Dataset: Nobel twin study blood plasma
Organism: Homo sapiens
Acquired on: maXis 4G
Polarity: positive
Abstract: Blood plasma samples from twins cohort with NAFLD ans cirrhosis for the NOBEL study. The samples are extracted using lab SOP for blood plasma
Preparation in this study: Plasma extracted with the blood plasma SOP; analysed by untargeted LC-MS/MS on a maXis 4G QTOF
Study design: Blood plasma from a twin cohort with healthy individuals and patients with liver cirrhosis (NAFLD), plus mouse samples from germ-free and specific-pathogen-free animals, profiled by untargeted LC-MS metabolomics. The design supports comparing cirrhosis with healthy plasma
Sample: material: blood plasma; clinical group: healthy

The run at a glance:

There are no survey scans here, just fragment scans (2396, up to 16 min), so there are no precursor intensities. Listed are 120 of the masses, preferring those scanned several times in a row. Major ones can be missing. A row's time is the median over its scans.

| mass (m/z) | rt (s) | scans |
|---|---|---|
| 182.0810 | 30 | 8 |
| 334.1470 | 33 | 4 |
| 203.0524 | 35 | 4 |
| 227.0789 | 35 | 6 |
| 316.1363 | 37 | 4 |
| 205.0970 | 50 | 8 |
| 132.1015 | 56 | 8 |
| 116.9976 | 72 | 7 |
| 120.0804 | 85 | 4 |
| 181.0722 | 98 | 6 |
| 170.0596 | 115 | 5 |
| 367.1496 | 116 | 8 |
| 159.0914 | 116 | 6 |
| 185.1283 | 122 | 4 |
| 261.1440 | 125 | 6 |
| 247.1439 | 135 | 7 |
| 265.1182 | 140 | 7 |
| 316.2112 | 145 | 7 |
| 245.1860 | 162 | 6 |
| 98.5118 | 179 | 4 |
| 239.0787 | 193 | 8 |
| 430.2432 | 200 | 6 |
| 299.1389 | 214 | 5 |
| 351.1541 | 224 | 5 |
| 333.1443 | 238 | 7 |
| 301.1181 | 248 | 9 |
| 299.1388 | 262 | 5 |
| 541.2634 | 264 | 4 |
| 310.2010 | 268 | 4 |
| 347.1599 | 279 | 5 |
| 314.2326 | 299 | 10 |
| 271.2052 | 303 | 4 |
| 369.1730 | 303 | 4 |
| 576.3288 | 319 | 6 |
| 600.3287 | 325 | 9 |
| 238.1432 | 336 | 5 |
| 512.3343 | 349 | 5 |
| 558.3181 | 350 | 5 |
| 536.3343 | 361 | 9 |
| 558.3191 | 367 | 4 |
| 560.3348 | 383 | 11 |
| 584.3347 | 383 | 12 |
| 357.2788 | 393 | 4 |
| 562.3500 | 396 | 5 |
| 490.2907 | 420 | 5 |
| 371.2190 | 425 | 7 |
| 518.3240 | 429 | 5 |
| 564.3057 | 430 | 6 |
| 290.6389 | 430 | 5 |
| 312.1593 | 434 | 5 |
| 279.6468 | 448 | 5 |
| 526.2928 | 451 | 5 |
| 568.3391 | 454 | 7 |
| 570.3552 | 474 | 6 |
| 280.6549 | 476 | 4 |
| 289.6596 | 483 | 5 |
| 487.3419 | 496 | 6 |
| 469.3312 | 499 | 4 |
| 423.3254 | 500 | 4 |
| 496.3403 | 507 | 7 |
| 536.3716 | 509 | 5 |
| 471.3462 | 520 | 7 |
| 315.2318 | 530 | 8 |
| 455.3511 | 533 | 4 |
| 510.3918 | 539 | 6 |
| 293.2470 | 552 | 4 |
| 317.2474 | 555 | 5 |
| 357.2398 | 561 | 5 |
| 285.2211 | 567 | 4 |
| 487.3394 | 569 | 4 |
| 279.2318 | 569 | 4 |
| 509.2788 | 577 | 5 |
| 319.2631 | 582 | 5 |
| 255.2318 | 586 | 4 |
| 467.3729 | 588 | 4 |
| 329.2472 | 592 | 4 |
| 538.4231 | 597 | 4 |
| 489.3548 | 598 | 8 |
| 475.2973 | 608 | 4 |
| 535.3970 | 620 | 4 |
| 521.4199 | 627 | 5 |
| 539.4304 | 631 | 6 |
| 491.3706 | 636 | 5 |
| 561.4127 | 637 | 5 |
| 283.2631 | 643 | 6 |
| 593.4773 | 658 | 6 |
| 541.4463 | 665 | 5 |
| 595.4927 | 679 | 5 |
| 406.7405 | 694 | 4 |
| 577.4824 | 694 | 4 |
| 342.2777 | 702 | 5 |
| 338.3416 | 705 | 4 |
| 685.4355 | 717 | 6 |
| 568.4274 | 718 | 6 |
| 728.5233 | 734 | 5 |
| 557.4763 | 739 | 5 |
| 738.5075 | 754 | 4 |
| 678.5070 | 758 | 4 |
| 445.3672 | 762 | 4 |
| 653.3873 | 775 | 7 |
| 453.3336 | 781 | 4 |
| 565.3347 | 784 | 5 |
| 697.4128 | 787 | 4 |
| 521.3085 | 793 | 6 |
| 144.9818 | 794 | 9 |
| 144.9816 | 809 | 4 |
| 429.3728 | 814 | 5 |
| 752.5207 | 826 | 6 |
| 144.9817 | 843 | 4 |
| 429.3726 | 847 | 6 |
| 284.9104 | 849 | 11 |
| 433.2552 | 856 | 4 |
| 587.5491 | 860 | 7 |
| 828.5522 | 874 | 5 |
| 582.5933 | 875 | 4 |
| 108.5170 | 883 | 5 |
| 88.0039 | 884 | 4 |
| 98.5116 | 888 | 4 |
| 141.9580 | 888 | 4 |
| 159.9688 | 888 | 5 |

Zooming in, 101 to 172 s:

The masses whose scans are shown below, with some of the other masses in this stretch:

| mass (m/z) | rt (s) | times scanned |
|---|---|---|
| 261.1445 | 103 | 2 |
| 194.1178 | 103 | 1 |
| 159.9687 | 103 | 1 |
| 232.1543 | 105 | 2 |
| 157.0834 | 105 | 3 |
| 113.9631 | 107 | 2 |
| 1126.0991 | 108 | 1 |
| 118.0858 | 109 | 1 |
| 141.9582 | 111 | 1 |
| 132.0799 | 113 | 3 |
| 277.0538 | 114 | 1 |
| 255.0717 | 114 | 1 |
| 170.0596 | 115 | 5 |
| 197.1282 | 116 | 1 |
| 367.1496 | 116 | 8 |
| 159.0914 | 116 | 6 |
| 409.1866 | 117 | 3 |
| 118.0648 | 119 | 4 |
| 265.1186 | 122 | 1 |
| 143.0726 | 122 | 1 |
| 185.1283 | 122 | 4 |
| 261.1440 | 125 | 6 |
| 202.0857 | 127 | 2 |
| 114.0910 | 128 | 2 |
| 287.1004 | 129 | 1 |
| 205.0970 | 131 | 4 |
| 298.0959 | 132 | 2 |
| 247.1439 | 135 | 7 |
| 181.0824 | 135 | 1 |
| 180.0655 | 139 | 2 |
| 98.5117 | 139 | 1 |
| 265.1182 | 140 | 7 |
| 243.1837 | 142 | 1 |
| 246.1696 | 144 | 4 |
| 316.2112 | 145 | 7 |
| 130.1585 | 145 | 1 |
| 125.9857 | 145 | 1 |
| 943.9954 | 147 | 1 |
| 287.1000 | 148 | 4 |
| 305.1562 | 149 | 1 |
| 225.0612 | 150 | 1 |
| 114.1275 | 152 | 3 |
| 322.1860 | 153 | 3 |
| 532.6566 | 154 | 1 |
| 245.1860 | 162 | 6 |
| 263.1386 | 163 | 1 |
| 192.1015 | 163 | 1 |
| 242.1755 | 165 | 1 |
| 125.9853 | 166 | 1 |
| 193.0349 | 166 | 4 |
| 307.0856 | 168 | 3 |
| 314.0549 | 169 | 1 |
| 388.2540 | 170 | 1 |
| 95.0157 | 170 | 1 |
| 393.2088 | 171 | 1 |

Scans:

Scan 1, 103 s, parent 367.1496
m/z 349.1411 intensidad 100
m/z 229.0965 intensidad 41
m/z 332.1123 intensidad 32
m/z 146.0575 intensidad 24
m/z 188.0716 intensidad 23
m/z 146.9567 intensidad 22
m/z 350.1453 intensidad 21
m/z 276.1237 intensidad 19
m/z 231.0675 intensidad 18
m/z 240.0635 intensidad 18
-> Tentative composition C17H23N2O7+. A better scan would help confirm this.

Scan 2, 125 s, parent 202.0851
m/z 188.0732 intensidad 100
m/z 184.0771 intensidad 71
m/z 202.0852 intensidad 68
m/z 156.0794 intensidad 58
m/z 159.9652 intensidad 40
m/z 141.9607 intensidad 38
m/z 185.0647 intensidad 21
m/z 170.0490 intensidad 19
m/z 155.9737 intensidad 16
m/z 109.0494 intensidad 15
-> Precursor loses CH2O2 to 156.0794. Small ions: 109.0494 C3H9O4+.

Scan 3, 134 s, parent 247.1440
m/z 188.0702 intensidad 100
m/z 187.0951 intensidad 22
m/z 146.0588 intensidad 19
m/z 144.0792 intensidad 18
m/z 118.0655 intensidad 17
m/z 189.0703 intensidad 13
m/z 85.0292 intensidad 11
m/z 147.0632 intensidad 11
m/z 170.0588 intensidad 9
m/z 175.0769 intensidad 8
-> Composition C14H19N2O2+; not identified further.
Fragment ions:
188.0702 C11H10NO2+ (C3H9N lost)
170.0588 C11H8NO+
146.0588 C9H8NO+
118.0655 C8H8N+

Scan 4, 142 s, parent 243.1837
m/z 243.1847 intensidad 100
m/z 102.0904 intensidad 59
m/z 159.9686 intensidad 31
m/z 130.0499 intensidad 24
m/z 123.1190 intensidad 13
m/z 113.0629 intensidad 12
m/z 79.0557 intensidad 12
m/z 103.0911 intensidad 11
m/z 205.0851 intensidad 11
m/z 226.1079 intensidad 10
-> Unassigned.

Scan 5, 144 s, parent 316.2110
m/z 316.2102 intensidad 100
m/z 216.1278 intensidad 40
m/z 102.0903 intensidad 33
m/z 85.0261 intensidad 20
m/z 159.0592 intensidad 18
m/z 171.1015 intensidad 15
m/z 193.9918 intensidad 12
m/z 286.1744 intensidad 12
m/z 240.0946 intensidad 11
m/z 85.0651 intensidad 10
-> Tentative composition C16H30NO5+.

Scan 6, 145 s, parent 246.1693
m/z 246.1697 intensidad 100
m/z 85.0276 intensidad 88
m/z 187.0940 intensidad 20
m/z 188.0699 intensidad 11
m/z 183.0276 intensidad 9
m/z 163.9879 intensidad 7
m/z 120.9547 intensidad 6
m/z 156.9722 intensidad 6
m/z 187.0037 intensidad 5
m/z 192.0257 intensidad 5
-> Composition C12H24NO4+; not identified further.
Fragment ions:
246.1697 precursor
85.0276 C4H5O2+

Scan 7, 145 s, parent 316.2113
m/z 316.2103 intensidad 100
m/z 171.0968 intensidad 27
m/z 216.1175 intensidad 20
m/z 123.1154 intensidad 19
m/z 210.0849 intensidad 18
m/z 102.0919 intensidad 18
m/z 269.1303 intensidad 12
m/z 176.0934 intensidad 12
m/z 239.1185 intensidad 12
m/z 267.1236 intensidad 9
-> Tentative composition C16H30NO5+. A better scan would help confirm this.

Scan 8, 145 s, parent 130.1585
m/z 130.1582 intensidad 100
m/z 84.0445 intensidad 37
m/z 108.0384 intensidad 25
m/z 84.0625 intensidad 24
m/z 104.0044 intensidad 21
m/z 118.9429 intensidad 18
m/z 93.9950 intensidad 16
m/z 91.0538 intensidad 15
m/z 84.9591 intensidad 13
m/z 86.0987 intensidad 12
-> Tentative composition C8H20N+. A better scan would help confirm this. Much of the strong signal is not assigned to this ion.

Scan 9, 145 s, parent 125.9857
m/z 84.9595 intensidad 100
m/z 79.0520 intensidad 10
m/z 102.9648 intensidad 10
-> Probably not a sample metabolite as such: calcium adduct ion, CaC3H4NO2+. A better scan would help confirm this.

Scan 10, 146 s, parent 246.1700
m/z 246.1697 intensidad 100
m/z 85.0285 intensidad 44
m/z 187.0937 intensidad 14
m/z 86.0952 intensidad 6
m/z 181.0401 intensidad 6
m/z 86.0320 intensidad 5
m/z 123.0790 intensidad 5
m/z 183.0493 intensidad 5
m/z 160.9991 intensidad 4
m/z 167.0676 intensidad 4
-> Composition C12H24NO4+; not identified further.
Fragment ions:
246.1697 precursor
85.0285 C4H5O2+

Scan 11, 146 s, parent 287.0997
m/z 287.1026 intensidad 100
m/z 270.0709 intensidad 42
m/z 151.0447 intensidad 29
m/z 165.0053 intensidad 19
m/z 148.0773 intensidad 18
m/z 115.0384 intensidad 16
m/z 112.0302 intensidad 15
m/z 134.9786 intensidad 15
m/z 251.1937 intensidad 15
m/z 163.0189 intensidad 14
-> Small ions: 115.0384 C5H7O3+.

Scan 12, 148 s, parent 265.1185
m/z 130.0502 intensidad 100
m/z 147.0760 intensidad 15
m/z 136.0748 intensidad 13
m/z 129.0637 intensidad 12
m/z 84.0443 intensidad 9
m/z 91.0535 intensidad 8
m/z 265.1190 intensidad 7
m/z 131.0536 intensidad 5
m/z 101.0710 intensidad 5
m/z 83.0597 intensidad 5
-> Putatively Phenylacetylglutamine (C13H16N2O4, [M+H]+): c1cccc(CC(O)=NC(CCC(=N)O)C(=O)O)c1.
Fragment ions:
265.1190 precursor
147.0760 C5H11N2O3+
136.0748 C8H10NO+ (piece *N=C(O)Cc1ccccc1)
130.0502 C5H8NO3+ (piece *C(CCC(=N)O)C(=O)O)
101.0710 C4H9N2O+
91.0535 C7H7+ benzyl/tropylium
84.0443 C4H6NO+
83.0597 C4H7N2+

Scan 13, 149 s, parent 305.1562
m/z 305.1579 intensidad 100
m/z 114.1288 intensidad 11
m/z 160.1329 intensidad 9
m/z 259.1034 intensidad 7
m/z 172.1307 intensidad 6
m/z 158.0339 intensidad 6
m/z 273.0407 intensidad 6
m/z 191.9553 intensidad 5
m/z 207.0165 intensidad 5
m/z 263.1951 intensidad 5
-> Composition C12H26NaO7+; not identified further. Another ion of the same compound would help confirm this.

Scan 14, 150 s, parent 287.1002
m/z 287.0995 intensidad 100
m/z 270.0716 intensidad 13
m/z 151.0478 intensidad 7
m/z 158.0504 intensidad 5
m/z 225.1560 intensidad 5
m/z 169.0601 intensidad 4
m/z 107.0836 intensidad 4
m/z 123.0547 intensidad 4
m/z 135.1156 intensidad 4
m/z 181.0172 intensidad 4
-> Tentative composition C13H16N2NaO4+. A better scan would help confirm this.

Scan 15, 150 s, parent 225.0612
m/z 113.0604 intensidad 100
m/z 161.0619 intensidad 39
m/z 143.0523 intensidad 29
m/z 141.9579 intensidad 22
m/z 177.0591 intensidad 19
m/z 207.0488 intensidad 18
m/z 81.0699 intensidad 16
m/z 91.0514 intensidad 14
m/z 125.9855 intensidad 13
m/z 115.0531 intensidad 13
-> Not annotated.

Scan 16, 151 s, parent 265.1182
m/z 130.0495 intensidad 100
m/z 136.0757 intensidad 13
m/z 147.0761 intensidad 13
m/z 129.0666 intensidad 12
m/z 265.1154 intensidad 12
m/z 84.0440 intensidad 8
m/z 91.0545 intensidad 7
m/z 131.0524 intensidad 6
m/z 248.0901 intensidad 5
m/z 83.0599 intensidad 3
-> [M+H]+ of Phenylacetylglutamine (C13H16N2O4); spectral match. N=C(O)CCC(N=C(O)Cc1ccccc1)C(=O)O. Class: Organic acids and derivatives / Carboxylic acids and derivatives.
Fragment ions:
265.1154 precursor
248.0901 C13H14NO4+ (NH3 lost)
147.0761 C5H11N2O3+
136.0757 C8H10NO+ (piece *N=C(O)Cc1ccccc1)
130.0495 C5H8NO3+ (piece *C(CCC(=N)O)C(=O)O)
91.0545 C7H7+ benzyl/tropylium
84.0440 C4H6NO+
83.0599 C4H7N2+

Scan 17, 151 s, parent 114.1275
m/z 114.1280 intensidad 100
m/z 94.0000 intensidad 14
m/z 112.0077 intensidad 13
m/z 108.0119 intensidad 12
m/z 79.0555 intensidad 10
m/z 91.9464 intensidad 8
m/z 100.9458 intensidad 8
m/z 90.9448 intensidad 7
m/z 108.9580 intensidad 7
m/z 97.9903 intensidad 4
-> Tentative composition C7H16N+.

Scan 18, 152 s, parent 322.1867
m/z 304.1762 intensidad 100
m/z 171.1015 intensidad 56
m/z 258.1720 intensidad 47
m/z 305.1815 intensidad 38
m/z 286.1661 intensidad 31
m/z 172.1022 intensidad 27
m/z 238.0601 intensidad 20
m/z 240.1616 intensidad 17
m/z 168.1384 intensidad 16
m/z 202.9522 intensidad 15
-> Precursor loses H2O to 304.1762, 2 H2O to 286.1661. Small ions: 171.1015 C9H15O3+, 168.1384 C10H18NO+.

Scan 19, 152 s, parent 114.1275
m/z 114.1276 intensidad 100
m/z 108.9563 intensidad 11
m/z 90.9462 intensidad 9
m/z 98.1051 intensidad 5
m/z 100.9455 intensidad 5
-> Composition C7H16N+; not identified further.

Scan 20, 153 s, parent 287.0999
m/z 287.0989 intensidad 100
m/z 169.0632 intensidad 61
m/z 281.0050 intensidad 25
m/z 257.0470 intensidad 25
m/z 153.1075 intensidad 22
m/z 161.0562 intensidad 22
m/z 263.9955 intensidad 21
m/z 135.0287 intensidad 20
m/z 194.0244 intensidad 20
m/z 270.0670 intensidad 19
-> Composition C13H16N2NaO4+; not identified further. A better scan would help confirm this.

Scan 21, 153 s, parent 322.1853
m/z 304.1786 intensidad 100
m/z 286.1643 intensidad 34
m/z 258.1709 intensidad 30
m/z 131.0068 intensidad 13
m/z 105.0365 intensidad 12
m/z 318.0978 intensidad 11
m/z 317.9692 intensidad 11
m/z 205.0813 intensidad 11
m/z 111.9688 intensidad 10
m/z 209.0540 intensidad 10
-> Precursor loses 2 H2O to 286.1643.

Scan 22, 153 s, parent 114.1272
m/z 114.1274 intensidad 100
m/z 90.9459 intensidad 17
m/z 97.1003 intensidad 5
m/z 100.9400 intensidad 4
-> Composition C7H16N+; not identified further. A better scan would help confirm this.

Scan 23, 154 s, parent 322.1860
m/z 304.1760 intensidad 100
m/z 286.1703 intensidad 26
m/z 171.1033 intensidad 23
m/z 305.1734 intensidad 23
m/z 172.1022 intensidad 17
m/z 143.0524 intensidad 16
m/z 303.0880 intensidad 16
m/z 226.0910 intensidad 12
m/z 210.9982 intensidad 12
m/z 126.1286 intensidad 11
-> Precursor loses H2O to 304.1760.

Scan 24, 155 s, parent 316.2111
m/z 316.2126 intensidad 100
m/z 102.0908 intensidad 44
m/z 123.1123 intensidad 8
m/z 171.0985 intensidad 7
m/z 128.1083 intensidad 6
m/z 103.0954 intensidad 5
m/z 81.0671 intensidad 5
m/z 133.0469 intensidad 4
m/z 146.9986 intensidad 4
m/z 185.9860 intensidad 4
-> Ion C16H30NO5+, likely [M+H]+ of C16H29NO5; structure open. A better scan would help confirm this.
Ranked candidates for C16H29NO5 [M+H]+:
COC(=O)CCC(=O)OCCN1C(C)(C)CC(O)CC1(C)C, p=16%
not listed, p=84%
Fragment ions:
316.2126 precursor
102.0908 C5H12NO+

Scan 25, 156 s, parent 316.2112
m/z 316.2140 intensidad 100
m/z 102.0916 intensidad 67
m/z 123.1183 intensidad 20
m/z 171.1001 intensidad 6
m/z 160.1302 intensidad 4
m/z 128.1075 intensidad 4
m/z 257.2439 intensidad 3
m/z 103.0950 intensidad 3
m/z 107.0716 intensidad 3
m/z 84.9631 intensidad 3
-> Formula candidates: C16H30NO5+ 0.11. Small ions: 102.0916 C5H12NO+.

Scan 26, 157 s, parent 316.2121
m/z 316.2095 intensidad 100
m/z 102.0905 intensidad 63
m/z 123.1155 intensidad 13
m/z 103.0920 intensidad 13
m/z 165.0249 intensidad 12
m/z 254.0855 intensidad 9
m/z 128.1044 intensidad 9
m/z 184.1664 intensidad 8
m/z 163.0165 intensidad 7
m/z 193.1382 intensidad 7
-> Tentative composition C16H30NO5+. A better scan would help confirm this.

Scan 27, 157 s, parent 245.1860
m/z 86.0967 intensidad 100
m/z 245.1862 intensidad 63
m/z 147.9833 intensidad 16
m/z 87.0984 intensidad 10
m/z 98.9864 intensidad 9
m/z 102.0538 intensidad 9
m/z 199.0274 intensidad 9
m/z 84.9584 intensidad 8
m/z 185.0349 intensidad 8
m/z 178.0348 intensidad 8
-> [M+H]+ of C12H24N2O3; a weak lead is Leucylleucine, CC(C)CC(N)C(=O)NC(CC(C)C)C(=O)O or something close to it. Class: Carboxylic acids and derivatives.
Ranked candidates for C12H24N2O3 [M+H]+:
Leucylleucine, CC(C)CC(N)C(=O)NC(CC(C)C)C(=O)O, p=26%
H-Leu-Ile-OH, CCC(C)C(NC(=O)C(N)CC(C)C)C(=O)O, p=13%
H-Ile-Leu-OH, CCC(C)C(N)C(=O)NC(CC(C)C)C(=O)O, p=4%
not listed, p=57%
Fragment ions:
245.1862 precursor
102.0538 C4H8NO2+
86.0967 C5H12N+

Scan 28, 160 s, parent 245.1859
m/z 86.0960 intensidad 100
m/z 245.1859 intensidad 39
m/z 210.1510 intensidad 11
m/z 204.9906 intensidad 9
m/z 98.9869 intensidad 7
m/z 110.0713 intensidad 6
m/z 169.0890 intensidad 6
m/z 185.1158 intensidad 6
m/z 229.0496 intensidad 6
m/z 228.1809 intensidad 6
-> [M+H]+ of C12H24N2O3; a weak lead is Leucylleucine, CC(C)CC(N)C(=O)NC(CC(C)C)C(=O)O or something close to it.
Ranked candidates for C12H24N2O3 [M+H]+:
Leucylleucine, CC(C)CC(N)C(=O)NC(CC(C)C)C(=O)O, p=17%
H-Leu-Ile-OH, CCC(C)C(NC(=O)C(N)CC(C)C)C(=O)O, p=5%
not listed, p=78%
Fragment ions:
245.1859 precursor
185.1158 C10H17O3+ (C2H8N2 lost)
86.0960 C5H12N+

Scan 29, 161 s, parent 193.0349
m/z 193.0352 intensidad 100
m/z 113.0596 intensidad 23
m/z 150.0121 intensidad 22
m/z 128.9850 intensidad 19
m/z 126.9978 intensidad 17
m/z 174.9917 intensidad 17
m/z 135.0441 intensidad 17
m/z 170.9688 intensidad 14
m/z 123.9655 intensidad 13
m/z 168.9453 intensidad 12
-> Not annotated.

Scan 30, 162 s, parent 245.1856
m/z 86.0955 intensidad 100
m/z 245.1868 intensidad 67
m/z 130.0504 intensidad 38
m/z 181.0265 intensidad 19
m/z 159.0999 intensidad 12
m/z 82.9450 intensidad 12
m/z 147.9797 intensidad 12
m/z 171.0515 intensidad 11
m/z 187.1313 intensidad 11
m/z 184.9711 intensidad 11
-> Ion C12H25N2O3+, likely [M+H]+ of C12H24N2O3; structure open. Class: Carboxylic acids and derivatives.
Ranked candidates for C12H24N2O3 [M+H]+:
Leucylleucine, CC(C)CC(N)C(=O)NC(CC(C)C)C(=O)O, p=18%
H-Leu-Ile-OH, CCC(C)C(NC(=O)C(N)CC(C)C)C(=O)O, p=5%
not listed, p=77%
Fragment ions:
245.1868 precursor
130.0504 C5H8NO3+
86.0955 C5H12N+

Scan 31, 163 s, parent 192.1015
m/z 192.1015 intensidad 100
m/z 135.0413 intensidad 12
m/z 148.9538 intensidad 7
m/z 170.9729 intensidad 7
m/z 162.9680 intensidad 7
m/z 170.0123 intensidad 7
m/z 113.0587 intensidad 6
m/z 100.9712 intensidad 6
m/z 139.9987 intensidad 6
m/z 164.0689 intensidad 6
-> Tentative composition C11H14NO2+. A better scan would help confirm this.

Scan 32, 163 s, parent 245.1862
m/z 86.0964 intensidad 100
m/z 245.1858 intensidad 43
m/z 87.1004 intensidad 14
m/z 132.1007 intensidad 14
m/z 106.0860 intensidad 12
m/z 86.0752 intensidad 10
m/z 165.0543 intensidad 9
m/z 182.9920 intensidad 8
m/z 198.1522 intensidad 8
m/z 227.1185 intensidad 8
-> Ion C12H25N2O3+, likely [M+H]+ of C12H24N2O3; structure open. Class: Carboxylic acids and derivatives.
Ranked candidates for C12H24N2O3 [M+H]+:
Leucylleucine, CC(C)CC(N)C(=O)NC(CC(C)C)C(=O)O, p=23%
2-[[(2S)-2-amino-4-methylpentanoyl]amino]hexanoic acid, CCCCC(NC(=O)C(N)CC(C)C)C(=O)O, p=6%
H-Leu-Ile-OH, CCC(C)C(NC(=O)C(N)CC(C)C)C(=O)O, p=6%
not listed, p=65%
Fragment ions:
245.1858 precursor
132.1007 C6H14NO2+
106.0860 C4H12NO2+
86.0964 C5H12N+

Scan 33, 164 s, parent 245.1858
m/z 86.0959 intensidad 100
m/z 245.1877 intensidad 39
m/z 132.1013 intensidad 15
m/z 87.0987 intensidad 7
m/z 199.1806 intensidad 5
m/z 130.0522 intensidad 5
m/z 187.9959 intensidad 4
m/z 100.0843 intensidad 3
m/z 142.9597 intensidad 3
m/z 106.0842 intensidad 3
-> [M+H]+ of C12H24N2O3; a weak lead is Leucylleucine, CC(C)CC(N)C(=O)NC(CC(C)C)C(=O)O or something close to it. Class: Carboxylic acids and derivatives.
Fragment ions:
245.1877 precursor
199.1806 C11H23N2O+ (CH2O2 lost)
132.1013 C6H14NO2+
86.0959 C5H12N+

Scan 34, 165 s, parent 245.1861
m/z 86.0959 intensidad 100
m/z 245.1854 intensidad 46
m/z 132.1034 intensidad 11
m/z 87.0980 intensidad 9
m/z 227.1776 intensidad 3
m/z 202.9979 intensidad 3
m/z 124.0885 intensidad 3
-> Ion C12H25N2O3+, likely [M+H]+ of C12H24N2O3; structure open. Class: Carboxylic acids and derivatives. A better scan would help confirm this.
Ranked candidates for C12H24N2O3 [M+H]+:
Leucylleucine, CC(C)CC(N)C(=O)NC(CC(C)C)C(=O)O, p=24%
H-Leu-Ile-OH, CCC(C)C(NC(=O)C(N)CC(C)C)C(=O)O, p=9%
H-Ile-Leu-OH, CCC(C)C(N)C(=O)NC(CC(C)C)C(=O)O, p=4%
not listed, p=63%
Fragment ions:
245.1854 precursor
86.0959 C5H12N+

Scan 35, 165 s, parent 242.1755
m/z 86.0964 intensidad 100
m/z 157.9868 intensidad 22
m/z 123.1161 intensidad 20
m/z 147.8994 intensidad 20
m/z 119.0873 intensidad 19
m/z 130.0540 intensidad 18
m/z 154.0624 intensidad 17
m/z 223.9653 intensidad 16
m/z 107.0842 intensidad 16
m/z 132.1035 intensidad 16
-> Tentative composition C13H24NO3+. A better scan would help confirm this. Much of the strong signal is not assigned to this ion.

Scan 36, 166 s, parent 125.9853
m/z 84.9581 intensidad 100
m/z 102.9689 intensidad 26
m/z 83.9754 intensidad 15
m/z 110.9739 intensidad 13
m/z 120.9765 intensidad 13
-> Likely inorganic or metal-containing ion.

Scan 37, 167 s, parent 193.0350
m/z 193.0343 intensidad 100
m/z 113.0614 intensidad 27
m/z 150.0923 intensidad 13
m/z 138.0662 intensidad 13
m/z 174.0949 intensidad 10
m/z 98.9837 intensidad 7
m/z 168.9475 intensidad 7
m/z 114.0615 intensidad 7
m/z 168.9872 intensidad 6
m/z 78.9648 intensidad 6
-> Not annotated.

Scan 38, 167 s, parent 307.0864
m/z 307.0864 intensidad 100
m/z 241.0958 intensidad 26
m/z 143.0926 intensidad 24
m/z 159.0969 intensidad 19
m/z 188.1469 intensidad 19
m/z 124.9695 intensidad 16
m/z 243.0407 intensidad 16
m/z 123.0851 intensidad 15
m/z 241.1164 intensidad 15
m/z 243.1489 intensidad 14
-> Tentative composition C13H15N4O3S+. A better scan would help confirm this.

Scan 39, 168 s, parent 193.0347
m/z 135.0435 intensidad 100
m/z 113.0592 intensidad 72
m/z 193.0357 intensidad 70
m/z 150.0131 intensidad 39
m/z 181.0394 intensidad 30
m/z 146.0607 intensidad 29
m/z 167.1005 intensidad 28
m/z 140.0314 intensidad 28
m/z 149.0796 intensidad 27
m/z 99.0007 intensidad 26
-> No confident match or formula.

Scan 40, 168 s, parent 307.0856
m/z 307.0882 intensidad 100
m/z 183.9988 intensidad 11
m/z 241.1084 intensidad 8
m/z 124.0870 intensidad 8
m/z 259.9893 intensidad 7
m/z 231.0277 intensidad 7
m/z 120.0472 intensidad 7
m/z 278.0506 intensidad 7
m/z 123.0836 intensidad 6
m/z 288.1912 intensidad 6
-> Small ions: 124.0870 C6H10N3+.

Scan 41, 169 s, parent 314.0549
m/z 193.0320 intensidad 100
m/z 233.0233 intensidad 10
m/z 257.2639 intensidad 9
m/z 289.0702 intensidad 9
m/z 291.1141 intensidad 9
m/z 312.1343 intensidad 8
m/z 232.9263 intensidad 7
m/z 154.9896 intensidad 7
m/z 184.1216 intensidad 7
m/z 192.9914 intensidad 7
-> Formula candidates: C16H10F2N3S+ 0.58. If right, neutral C16H9F2N3S, [M+H]+.

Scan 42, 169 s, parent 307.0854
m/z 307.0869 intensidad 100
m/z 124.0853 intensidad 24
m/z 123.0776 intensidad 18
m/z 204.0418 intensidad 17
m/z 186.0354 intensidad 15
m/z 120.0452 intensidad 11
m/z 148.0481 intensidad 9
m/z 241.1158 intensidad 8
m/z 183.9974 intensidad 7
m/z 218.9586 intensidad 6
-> Ion C13H15N4O3S+, likely [M+H]+ of C13H14N4O3S; structure open.

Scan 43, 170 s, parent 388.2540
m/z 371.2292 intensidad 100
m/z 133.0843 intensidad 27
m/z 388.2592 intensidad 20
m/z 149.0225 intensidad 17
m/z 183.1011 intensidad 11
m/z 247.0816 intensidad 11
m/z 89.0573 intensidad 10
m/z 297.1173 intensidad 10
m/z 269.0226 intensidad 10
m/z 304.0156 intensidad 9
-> Tentative composition C16H38NO9+. A better scan would help confirm this.

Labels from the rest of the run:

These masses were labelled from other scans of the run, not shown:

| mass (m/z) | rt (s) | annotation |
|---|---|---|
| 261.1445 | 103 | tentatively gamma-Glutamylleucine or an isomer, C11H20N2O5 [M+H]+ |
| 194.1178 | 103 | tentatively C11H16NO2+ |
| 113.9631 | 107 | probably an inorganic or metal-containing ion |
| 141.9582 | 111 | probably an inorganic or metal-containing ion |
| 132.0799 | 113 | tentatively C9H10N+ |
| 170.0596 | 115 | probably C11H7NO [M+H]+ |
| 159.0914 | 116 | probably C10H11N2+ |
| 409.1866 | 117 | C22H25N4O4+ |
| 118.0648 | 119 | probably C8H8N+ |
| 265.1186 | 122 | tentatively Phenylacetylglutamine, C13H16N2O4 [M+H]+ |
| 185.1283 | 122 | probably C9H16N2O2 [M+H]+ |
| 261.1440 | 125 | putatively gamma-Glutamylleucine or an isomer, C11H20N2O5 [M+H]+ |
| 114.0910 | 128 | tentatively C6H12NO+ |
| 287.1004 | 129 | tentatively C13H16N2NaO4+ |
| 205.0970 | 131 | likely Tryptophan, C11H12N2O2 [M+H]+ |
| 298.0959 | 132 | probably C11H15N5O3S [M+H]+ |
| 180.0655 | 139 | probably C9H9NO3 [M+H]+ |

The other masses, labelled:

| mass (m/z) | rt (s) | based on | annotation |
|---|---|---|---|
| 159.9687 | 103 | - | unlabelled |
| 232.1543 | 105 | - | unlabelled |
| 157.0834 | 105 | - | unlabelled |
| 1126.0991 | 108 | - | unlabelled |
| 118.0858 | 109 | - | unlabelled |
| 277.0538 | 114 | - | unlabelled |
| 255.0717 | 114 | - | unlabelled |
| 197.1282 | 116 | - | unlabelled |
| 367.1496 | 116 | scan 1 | tentatively C17H23N2O7+ |
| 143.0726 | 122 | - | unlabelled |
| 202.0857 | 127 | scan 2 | unlabelled |
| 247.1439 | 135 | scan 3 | C14H19N2O2+ |
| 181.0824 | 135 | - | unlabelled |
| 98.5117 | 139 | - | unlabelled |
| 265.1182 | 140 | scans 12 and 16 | putatively Phenylacetylglutamine, C13H16N2O4 [M+H]+ |
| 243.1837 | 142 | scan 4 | unlabelled |
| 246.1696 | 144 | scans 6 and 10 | C12H24NO4+ |
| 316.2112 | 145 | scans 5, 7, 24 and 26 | probably C16H29NO5 [M+H]+ |
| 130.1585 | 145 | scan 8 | tentatively C8H20N+ (the spectrum may be mixed) |
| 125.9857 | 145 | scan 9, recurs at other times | probably a calcium adduct ion (perhaps background, or a peak's tail) |
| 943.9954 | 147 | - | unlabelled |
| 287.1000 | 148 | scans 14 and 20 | tentatively C13H16N2NaO4+ |
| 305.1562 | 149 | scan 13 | probably C12H26NaO7+ |
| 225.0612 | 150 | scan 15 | unlabelled |
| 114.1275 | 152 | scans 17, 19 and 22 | tentatively C7H16N+ |
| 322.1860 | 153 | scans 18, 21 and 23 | unlabelled |
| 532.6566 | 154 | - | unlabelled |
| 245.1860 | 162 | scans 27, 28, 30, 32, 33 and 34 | tentatively Leucylleucine or an isomer, C12H24N2O3 [M+H]+ |
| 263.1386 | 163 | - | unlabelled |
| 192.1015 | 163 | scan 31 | tentatively C11H14NO2+ |
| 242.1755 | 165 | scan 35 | tentatively C13H24NO3+ (the spectrum may be mixed) |
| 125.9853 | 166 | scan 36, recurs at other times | probably an inorganic or metal-containing ion (perhaps background, or a peak's tail) |
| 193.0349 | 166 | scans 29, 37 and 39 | unlabelled |
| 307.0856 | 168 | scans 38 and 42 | probably C13H14N4O3S [M+H]+ |
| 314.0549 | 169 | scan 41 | unlabelled |
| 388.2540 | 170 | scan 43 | tentatively C16H38NO9+ |
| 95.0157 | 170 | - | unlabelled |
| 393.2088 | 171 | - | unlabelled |